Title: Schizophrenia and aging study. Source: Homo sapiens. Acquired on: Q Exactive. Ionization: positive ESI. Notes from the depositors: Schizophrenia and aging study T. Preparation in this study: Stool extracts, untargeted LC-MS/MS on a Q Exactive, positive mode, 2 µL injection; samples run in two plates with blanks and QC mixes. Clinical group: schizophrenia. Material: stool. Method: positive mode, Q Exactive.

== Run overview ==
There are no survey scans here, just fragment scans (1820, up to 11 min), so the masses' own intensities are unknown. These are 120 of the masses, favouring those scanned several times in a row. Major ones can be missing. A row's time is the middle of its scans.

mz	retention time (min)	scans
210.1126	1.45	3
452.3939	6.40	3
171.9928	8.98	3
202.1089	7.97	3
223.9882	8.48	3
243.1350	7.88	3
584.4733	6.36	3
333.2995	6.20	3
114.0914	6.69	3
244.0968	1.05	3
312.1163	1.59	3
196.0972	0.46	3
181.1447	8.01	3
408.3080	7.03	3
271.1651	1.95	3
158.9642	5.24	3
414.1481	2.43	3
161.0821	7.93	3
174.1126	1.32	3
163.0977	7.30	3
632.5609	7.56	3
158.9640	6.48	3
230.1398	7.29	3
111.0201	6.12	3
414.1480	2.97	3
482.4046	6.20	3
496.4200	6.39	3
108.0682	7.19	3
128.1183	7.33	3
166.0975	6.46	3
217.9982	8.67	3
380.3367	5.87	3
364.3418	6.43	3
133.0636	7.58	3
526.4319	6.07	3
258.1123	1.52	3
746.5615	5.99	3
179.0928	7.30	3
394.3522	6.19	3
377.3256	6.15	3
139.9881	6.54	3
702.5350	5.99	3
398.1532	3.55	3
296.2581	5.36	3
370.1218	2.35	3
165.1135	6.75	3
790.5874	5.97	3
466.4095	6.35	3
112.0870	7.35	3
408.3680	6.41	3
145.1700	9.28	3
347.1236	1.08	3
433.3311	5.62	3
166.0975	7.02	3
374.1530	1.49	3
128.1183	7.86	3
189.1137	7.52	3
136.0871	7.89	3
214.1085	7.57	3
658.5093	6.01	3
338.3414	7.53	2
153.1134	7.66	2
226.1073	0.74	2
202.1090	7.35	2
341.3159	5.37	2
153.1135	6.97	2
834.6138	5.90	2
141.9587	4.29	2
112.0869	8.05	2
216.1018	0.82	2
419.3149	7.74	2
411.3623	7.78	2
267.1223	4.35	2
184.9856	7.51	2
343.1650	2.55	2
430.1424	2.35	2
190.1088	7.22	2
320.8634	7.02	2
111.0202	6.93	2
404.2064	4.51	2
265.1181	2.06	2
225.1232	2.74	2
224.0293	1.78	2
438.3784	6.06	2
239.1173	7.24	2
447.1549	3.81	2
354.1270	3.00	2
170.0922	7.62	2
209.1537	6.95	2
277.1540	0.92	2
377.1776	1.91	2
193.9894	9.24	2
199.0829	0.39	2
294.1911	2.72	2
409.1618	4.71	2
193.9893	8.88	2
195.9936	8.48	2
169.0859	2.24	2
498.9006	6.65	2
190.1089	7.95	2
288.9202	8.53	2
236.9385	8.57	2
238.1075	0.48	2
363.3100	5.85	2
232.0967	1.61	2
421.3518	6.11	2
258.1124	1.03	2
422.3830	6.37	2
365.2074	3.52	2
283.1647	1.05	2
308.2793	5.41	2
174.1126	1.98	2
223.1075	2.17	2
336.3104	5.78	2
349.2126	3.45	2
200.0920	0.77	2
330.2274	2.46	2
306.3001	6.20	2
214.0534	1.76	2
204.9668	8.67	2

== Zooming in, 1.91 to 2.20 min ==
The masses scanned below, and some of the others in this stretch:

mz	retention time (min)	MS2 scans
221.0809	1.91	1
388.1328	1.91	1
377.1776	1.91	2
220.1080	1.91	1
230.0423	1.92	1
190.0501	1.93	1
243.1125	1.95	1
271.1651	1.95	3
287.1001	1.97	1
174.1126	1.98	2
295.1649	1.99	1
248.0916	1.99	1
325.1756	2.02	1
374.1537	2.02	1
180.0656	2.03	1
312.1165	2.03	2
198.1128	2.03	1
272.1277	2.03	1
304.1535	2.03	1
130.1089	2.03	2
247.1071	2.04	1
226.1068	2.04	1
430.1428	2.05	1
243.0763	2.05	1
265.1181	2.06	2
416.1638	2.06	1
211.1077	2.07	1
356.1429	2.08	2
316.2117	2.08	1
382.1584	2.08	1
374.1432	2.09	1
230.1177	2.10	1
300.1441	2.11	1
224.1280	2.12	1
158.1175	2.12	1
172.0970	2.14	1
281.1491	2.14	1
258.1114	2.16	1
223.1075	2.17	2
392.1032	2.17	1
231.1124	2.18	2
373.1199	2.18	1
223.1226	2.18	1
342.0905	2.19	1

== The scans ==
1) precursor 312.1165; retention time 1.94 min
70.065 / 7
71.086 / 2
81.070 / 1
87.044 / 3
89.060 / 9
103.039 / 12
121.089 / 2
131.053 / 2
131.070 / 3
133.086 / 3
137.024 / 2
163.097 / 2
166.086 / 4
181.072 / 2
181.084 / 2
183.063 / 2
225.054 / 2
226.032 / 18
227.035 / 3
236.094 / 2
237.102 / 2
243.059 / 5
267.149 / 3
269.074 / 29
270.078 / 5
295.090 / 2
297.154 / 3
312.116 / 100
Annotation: C17H18N3OS+; most likely C17H17N3OS as [M+H]+. No structure assigned. A better scan would help confirm this.
Peak assignments:
70.065: C4H8N+
71.086: C5H11+
81.070: C6H9+
131.053: C6H11OS+
226.032: C13H8NOS+
237.102: C15H13N2O+
243.059: C13H11N2OS+
269.074: C15H13N2OS+
295.090: C17H15N2OS+
312.116: C17H18N3OS+ precursor
Structure candidates for C17H17N3OS [M+H]+, most likely first:
6-piperazin-1-ylbenzo[b][1,4]benzothiazepin-2-ol, Oc1ccc2c(c1)Sc1ccccc1C(N1CCNCC1)=N2, p=0.43
something else, p=0.57

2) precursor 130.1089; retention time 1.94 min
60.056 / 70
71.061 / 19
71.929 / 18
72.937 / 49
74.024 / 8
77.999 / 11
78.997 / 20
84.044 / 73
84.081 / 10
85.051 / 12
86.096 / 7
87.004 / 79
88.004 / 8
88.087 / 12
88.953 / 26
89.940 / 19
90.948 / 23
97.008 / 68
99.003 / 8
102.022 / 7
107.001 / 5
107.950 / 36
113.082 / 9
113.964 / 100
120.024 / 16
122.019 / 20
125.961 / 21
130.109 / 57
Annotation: C4H12N5+; most likely C4H11N5 as [M+H]+. No structure assigned. Much of the strong signal is not assigned to this ion.

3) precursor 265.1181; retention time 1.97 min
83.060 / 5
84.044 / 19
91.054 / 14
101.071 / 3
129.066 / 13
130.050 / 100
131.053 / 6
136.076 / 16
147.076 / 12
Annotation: Putatively Phenylacetylglutamine (C13H16N2O4, [M+H]+): NC(=O)CCC(NC(=O)Cc1ccccc1)C(=O)O.
Peak assignments:
83.060: C4H7N2+
84.044: C4H6NO+
91.054: C7H7+ benzyl/tropylium
101.071: C4H9N2O+
129.066: C5H9N2O2+
130.050: C5H8NO3+ (*C(CCC(N)=O)C(=O)O)
136.076: C8H10NO+ (*NC(=O)Cc1ccccc1)
147.076: C5H11N2O3+ (*NC(CCC(N)=O)C(=O)O)

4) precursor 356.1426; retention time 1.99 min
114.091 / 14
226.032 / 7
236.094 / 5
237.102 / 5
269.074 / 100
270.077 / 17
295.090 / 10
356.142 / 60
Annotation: C19H22N3O2S+; most likely C19H21N3O2S as [M+H]+. No structure assigned.
Peak assignments:
114.091: C6H12NO+
226.032: C13H8NOS+
237.102: C15H13N2O+
269.074: C15H13N2OS+
295.090: C17H15N2OS+
356.142: C19H22N3O2S+ precursor
Structure candidates for C19H21N3O2S [M+H]+, most likely first:
OCCN1CCN(C2=Nc3ccc(O)cc3Sc3ccccc32)CC1 (in silico), p=0.14
something else, p=0.86

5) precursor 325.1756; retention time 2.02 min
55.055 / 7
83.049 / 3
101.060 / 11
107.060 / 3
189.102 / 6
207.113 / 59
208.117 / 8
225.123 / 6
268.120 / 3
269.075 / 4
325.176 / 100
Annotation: Tentative composition C16H25N2O5+. Another ion of the same compound would help confirm this.
Peak assignments:
55.055: C4H7+
83.049: C5H7O+
101.060: C5H9O2+
107.060: C6H7N2+
189.102: C11H13N2O+
207.113: C11H15N2O2+
225.123: C11H17N2O3+
325.176: C16H25N2O5+ precursor

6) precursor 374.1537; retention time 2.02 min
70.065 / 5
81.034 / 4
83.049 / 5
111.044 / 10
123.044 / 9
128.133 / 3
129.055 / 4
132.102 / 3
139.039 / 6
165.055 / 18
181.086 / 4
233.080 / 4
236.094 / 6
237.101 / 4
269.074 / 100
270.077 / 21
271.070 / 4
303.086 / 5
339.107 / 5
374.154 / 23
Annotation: Tentative composition C19H24N3O3S+. Another ion of the same compound would help confirm this.
Peak assignments:
70.065: C4H8N+
81.034: C5H5O+
83.049: C5H7O+
111.044: C6H7O2+
123.044: C7H7O2+
139.039: C7H7O3+
165.055: C9H9O3+
237.101: C15H13N2O+
269.074: C15H13N2OS+
374.154: C19H24N3O3S+ precursor

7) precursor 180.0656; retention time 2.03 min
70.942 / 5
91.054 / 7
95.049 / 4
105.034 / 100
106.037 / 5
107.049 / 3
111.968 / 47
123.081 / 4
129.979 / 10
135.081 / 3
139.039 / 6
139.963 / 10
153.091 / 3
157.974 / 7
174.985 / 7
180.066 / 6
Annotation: Composition C9H10NO3+; not identified further.
Peak assignments:
91.054: C7H7+
95.049: C6H7O+
105.034: C7H5O+
139.039: C7H7O3+
180.066: C9H10NO3+ precursor

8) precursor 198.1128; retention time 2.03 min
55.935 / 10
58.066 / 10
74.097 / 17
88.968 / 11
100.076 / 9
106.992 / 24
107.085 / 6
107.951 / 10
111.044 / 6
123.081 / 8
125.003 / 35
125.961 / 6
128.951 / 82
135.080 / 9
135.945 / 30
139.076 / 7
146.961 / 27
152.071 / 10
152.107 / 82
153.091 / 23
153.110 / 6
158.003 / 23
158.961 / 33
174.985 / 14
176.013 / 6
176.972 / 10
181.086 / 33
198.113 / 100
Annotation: C10H16NO3+; most likely C10H15NO3 as [M+H]+. No structure assigned. Much of the strong signal is not assigned to this ion.

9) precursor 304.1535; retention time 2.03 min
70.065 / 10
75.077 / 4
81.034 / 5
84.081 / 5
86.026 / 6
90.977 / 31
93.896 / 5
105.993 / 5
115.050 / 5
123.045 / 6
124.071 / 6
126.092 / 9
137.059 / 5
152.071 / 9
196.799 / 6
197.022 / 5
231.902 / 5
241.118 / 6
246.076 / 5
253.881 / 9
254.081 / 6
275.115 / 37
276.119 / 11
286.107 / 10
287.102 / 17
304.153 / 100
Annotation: Tentative composition C17H22NO4+. A better scan would help confirm this.

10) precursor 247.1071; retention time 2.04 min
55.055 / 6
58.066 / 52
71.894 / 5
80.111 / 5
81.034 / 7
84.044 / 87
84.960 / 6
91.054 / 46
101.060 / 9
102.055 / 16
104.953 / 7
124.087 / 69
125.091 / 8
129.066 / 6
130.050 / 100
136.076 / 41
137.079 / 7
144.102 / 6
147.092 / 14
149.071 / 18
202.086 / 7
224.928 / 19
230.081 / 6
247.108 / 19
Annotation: Composition C13H15N2O3+; not identified further.
Peak assignments:
55.055: C4H7+
58.066: C3H8N+
81.034: C5H5O+
84.044: C4H6NO+
91.054: C7H7+
101.060: C5H9O2+
102.055: C4H8NO2+
129.066: C5H9N2O2+
130.050: C5H8NO3+
136.076: C8H10NO+
147.092: C9H11N2+
149.071: C8H9N2O+
202.086: C12H12NO2+
230.081: C13H12NO3+
247.108: C13H15N2O3+ precursor

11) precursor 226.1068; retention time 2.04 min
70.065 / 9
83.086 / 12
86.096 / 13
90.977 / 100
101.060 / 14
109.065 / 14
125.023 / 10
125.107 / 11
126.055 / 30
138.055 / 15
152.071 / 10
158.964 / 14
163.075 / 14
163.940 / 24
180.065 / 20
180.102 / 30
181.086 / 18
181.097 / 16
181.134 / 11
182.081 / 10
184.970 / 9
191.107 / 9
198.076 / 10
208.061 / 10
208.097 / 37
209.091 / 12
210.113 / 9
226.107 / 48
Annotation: C11H16NO4+; most likely C11H15NO4 as [M+H]+. No structure assigned. A better scan would help confirm this.
Peak assignments:
70.065: C4H8N+
83.086: C6H11+
86.096: C5H12N+
101.060: C5H9O2+
109.065: C7H9O+
125.023: C6H5O3+
126.055: C6H8NO2+
138.055: C7H8NO2+
152.071: C8H10NO2+
163.075: C10H11O2+
180.065: C9H10NO3+
180.102: C10H14NO2+
181.086: C10H13O3+
182.081: C9H12NO3+
198.076: C9H12NO4+
208.097: C11H14NO3+
226.107: C11H16NO4+ precursor

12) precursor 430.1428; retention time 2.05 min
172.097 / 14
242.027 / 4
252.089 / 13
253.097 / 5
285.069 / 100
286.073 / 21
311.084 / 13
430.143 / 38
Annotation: C21H24N3O5S+; most likely C21H23N3O5S as [M+H]+. No structure assigned.
Peak assignments:
172.097: C8H14NO3+
252.089: C15H12N2O2+•
253.097: C15H13N2O2+
285.069: C15H13N2O2S+
311.084: C17H15N2O2S+
430.143: C21H24N3O5S+ precursor

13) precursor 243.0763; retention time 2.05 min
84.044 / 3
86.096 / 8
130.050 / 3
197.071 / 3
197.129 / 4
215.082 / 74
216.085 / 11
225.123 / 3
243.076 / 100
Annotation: C13H11N2O3+; most likely C13H10N2O3 as [M+H]+. No structure assigned.
Peak assignments:
84.044: C4H6NO+
197.071: C12H9N2O+
215.082: C12H11N2O2+
243.076: C13H11N2O3+ precursor

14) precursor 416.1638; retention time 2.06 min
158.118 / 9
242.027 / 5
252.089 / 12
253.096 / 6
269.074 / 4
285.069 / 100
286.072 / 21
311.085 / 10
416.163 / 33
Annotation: C21H26N3O4S+; most likely C21H25N3O4S as [M+H]+. No structure assigned.
Peak assignments:
158.118: C8H16NO2+
242.027: C13H8NO2S+
252.089: C15H12N2O2+•
285.069: C15H13N2O2S+
311.085: C17H15N2O2S+
416.163: C21H26N3O4S+ precursor
Structure candidates for C21H25N3O4S [M+H]+, most likely first:
O=S1(=O)c2ccccc2N=C(N2CCN(CCOCCO)CC2)c2ccccc21, p=0.46
O=S1c2cc(O)ccc2N=C(N2CCN(CCOCCO)CC2)c2ccccc21, p=0.07
something else, p=0.47

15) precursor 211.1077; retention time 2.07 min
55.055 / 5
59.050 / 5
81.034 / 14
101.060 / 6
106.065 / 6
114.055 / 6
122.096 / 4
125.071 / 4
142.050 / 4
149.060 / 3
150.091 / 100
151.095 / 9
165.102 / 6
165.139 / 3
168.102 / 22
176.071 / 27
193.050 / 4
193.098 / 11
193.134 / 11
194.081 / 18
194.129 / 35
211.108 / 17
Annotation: C10H15N2O3+; most likely C10H14N2O3 as [M+H]+. No structure assigned.
Peak assignments:
55.055: C4H7+
59.050: C3H7O+
81.034: C5H5O+
101.060: C5H9O2+
106.065: C7H8N+
114.055: C5H8NO2+
142.050: C6H8NO3+
150.091: C9H12NO+
165.102: C9H13N2O+
168.102: C9H14NO2+
176.071: C10H10NO2+
193.098: C10H13N2O2+
194.081: C10H12NO3+
211.108: C10H15N2O3+ precursor
Structure candidates for C10H14N2O3 [M+H]+, most likely first:
NC(=O)c1ccn(CCCCC(=O)O)c1 (in silico), p=0.10
something else, p=0.90

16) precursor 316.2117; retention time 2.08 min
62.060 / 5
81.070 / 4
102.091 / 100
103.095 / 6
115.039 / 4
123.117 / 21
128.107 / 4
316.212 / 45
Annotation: C16H30NO5+; most likely C16H29NO5 as [M+H]+. No structure assigned.
Peak assignments:
62.060: C2H8NO+
81.070: C6H9+
102.091: C5H12NO+
115.039: C5H7O3+
123.117: C9H15+
316.212: C16H30NO5+ precursor
Structure candidates for C16H29NO5 [M+H]+, most likely first:
COC(=O)CCC(=O)OCCN1C(C)(C)CC(O)CC1(C)C, p=0.11
CC1(C)CC(OC(=O)CCCC(=O)O)CC(C)(C)N1CCO (in silico), p=0.03
COC(=O)CCC(=O)OC1CC(C)(C)N(CCO)C(C)(C)C1 (in silico), p=0.03
something else, p=0.83

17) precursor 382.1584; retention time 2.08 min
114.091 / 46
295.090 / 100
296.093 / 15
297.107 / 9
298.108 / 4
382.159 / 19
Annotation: Tentative composition C15H25N3NaO7+. Another ion of the same compound would help confirm this.
Peak assignments:
114.091: C6H12NO+
295.090: C11H16N2NaO6+
297.107: C11H18N2NaO6+
382.159: C15H25N3NaO7+ precursor

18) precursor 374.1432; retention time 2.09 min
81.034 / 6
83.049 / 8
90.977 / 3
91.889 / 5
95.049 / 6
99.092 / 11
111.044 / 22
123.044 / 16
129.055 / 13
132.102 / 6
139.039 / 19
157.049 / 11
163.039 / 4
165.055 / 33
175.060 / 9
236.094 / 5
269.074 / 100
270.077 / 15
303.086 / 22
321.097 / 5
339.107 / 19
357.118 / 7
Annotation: Tentative composition C16H24NO9+. A better scan would help confirm this.
Peak assignments:
81.034: C5H5O+
83.049: C5H7O+
95.049: C6H7O+
111.044: C6H7O2+
123.044: C7H7O2+
129.055: C6H9O3+
139.039: C7H7O3+
157.049: C7H9O4+
165.055: C9H9O3+
175.060: C7H11O5+
303.086: C16H15O6+
321.097: C16H17O7+
339.107: C16H19O8+
357.118: C16H21O9+

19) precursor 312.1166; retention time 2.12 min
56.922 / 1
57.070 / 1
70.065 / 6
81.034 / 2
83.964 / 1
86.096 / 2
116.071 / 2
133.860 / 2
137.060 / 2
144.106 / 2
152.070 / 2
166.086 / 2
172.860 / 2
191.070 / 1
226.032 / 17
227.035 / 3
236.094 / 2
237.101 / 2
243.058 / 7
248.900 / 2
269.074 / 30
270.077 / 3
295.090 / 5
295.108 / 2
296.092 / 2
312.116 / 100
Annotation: C17H18N3OS+; most likely C17H17N3OS as [M+H]+. No structure assigned. Class: Benzothiazepines.
Peak assignments:
57.070: C4H9+
70.065: C4H8N+
81.034: C5H5O+
86.096: C5H12N+
226.032: C13H8NOS+
269.074: C15H13N2OS+
295.090: C17H15N2OS+
312.116: C17H18N3OS+ precursor
Structure candidates for C17H17N3OS [M+H]+, most likely first:
6-piperazin-1-ylbenzo[b][1,4]benzothiazepin-2-ol, Oc1ccc2c(c1)Sc1ccccc1C(N1CCNCC1)=N2, p=0.54
6-piperazin-1-ylbenzo[b][1,4]benzothiazepin-9-ol, Oc1ccc2c(c1)Sc1ccccc1N=C2N1CCNCC1, p=0.05
something else, p=0.41

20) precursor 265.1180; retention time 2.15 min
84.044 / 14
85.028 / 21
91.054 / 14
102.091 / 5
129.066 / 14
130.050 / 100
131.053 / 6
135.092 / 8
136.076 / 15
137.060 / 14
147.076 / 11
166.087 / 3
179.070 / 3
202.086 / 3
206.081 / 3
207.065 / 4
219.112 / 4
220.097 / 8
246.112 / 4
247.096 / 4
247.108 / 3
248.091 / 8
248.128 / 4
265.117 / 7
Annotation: Formula C13H16N2O4, ion [M+H]+. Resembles Phenylacetylglutamine (NC(=O)CCC(NC(=O)Cc1ccccc1)C(=O)O) but not peak for peak; possibly an isomer.
Peak assignments:
84.044: C4H6NO+
91.054: C7H7+
129.066: C5H9N2O2+
130.050: C5H8NO3+
136.076: C8H10NO+
147.076: C5H11N2O3+
219.112: C12H15N2O2+
247.108: C13H15N2O3+
248.091: C13H14NO4+
265.117: C13H17N2O4+ precursor

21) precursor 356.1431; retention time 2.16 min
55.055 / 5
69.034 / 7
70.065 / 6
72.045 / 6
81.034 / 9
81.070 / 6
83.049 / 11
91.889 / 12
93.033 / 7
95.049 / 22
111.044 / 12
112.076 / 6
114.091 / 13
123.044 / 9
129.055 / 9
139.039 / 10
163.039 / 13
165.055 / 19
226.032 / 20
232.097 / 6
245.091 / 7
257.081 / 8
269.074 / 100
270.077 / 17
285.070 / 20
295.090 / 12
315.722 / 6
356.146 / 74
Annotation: Small ions: 139.039 C7H7O3+, 129.055 C6H9O3+, 123.044 C7H7O2+, 114.091 C6H12NO+, 112.076 C6H10NO+, 111.044 C6H7O2+, 95.049 C6H7O+, 93.033 C6H5O+, 83.049 C5H7O+, 81.070 C6H9+, 81.034 C5H5O+, 72.045 C3H6NO+, 70.065 C4H8N+, 69.034 C4H5O+, 55.055 C4H7+.

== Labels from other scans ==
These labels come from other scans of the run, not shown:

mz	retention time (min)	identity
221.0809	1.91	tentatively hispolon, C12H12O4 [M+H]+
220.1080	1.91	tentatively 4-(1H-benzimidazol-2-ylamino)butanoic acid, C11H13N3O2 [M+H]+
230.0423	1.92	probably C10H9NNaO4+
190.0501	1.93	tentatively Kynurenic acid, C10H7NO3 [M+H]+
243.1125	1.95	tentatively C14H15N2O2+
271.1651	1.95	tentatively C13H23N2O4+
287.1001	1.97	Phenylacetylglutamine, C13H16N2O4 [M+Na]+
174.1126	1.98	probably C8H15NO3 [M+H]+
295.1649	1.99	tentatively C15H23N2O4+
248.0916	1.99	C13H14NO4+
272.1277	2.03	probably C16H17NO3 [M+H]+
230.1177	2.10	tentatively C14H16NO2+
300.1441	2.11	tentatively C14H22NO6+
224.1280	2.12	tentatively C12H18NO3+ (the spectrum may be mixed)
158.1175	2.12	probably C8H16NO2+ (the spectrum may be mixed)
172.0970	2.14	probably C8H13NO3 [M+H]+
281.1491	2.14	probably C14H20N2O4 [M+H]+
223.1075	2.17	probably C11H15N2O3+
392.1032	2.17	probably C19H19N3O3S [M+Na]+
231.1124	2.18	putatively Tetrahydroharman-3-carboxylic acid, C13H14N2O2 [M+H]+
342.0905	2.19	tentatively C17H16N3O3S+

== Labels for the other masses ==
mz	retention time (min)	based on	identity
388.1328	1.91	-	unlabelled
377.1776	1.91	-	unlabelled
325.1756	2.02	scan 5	tentatively C16H25N2O5+
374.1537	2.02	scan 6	tentatively C19H24N3O3S+
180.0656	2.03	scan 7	C9H10NO3+
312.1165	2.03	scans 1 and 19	probably C17H17N3OS [M+H]+
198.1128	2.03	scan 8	probably C10H15NO3 [M+H]+ (the spectrum may be mixed)
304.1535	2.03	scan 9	tentatively C17H22NO4+
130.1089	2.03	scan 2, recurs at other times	probably C4H11N5 [M+H]+ (the spectrum may be mixed) (perhaps background, or a peak's tail)
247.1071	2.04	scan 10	C13H15N2O3+
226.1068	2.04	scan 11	probably C11H15NO4 [M+H]+
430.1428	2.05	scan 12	probably C21H23N3O5S [M+H]+
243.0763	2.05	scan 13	probably C13H10N2O3 [M+H]+
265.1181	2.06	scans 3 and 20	putatively Phenylacetylglutamine, C13H16N2O4 [M+H]+
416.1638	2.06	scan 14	probably C21H25N3O4S [M+H]+
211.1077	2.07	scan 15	probably C10H14N2O3 [M+H]+
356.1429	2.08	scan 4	probably C19H21N3O2S [M+H]+
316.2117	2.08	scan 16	probably C16H29NO5 [M+H]+
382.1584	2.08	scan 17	tentatively C15H25N3NaO7+
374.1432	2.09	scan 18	tentatively C16H24NO9+
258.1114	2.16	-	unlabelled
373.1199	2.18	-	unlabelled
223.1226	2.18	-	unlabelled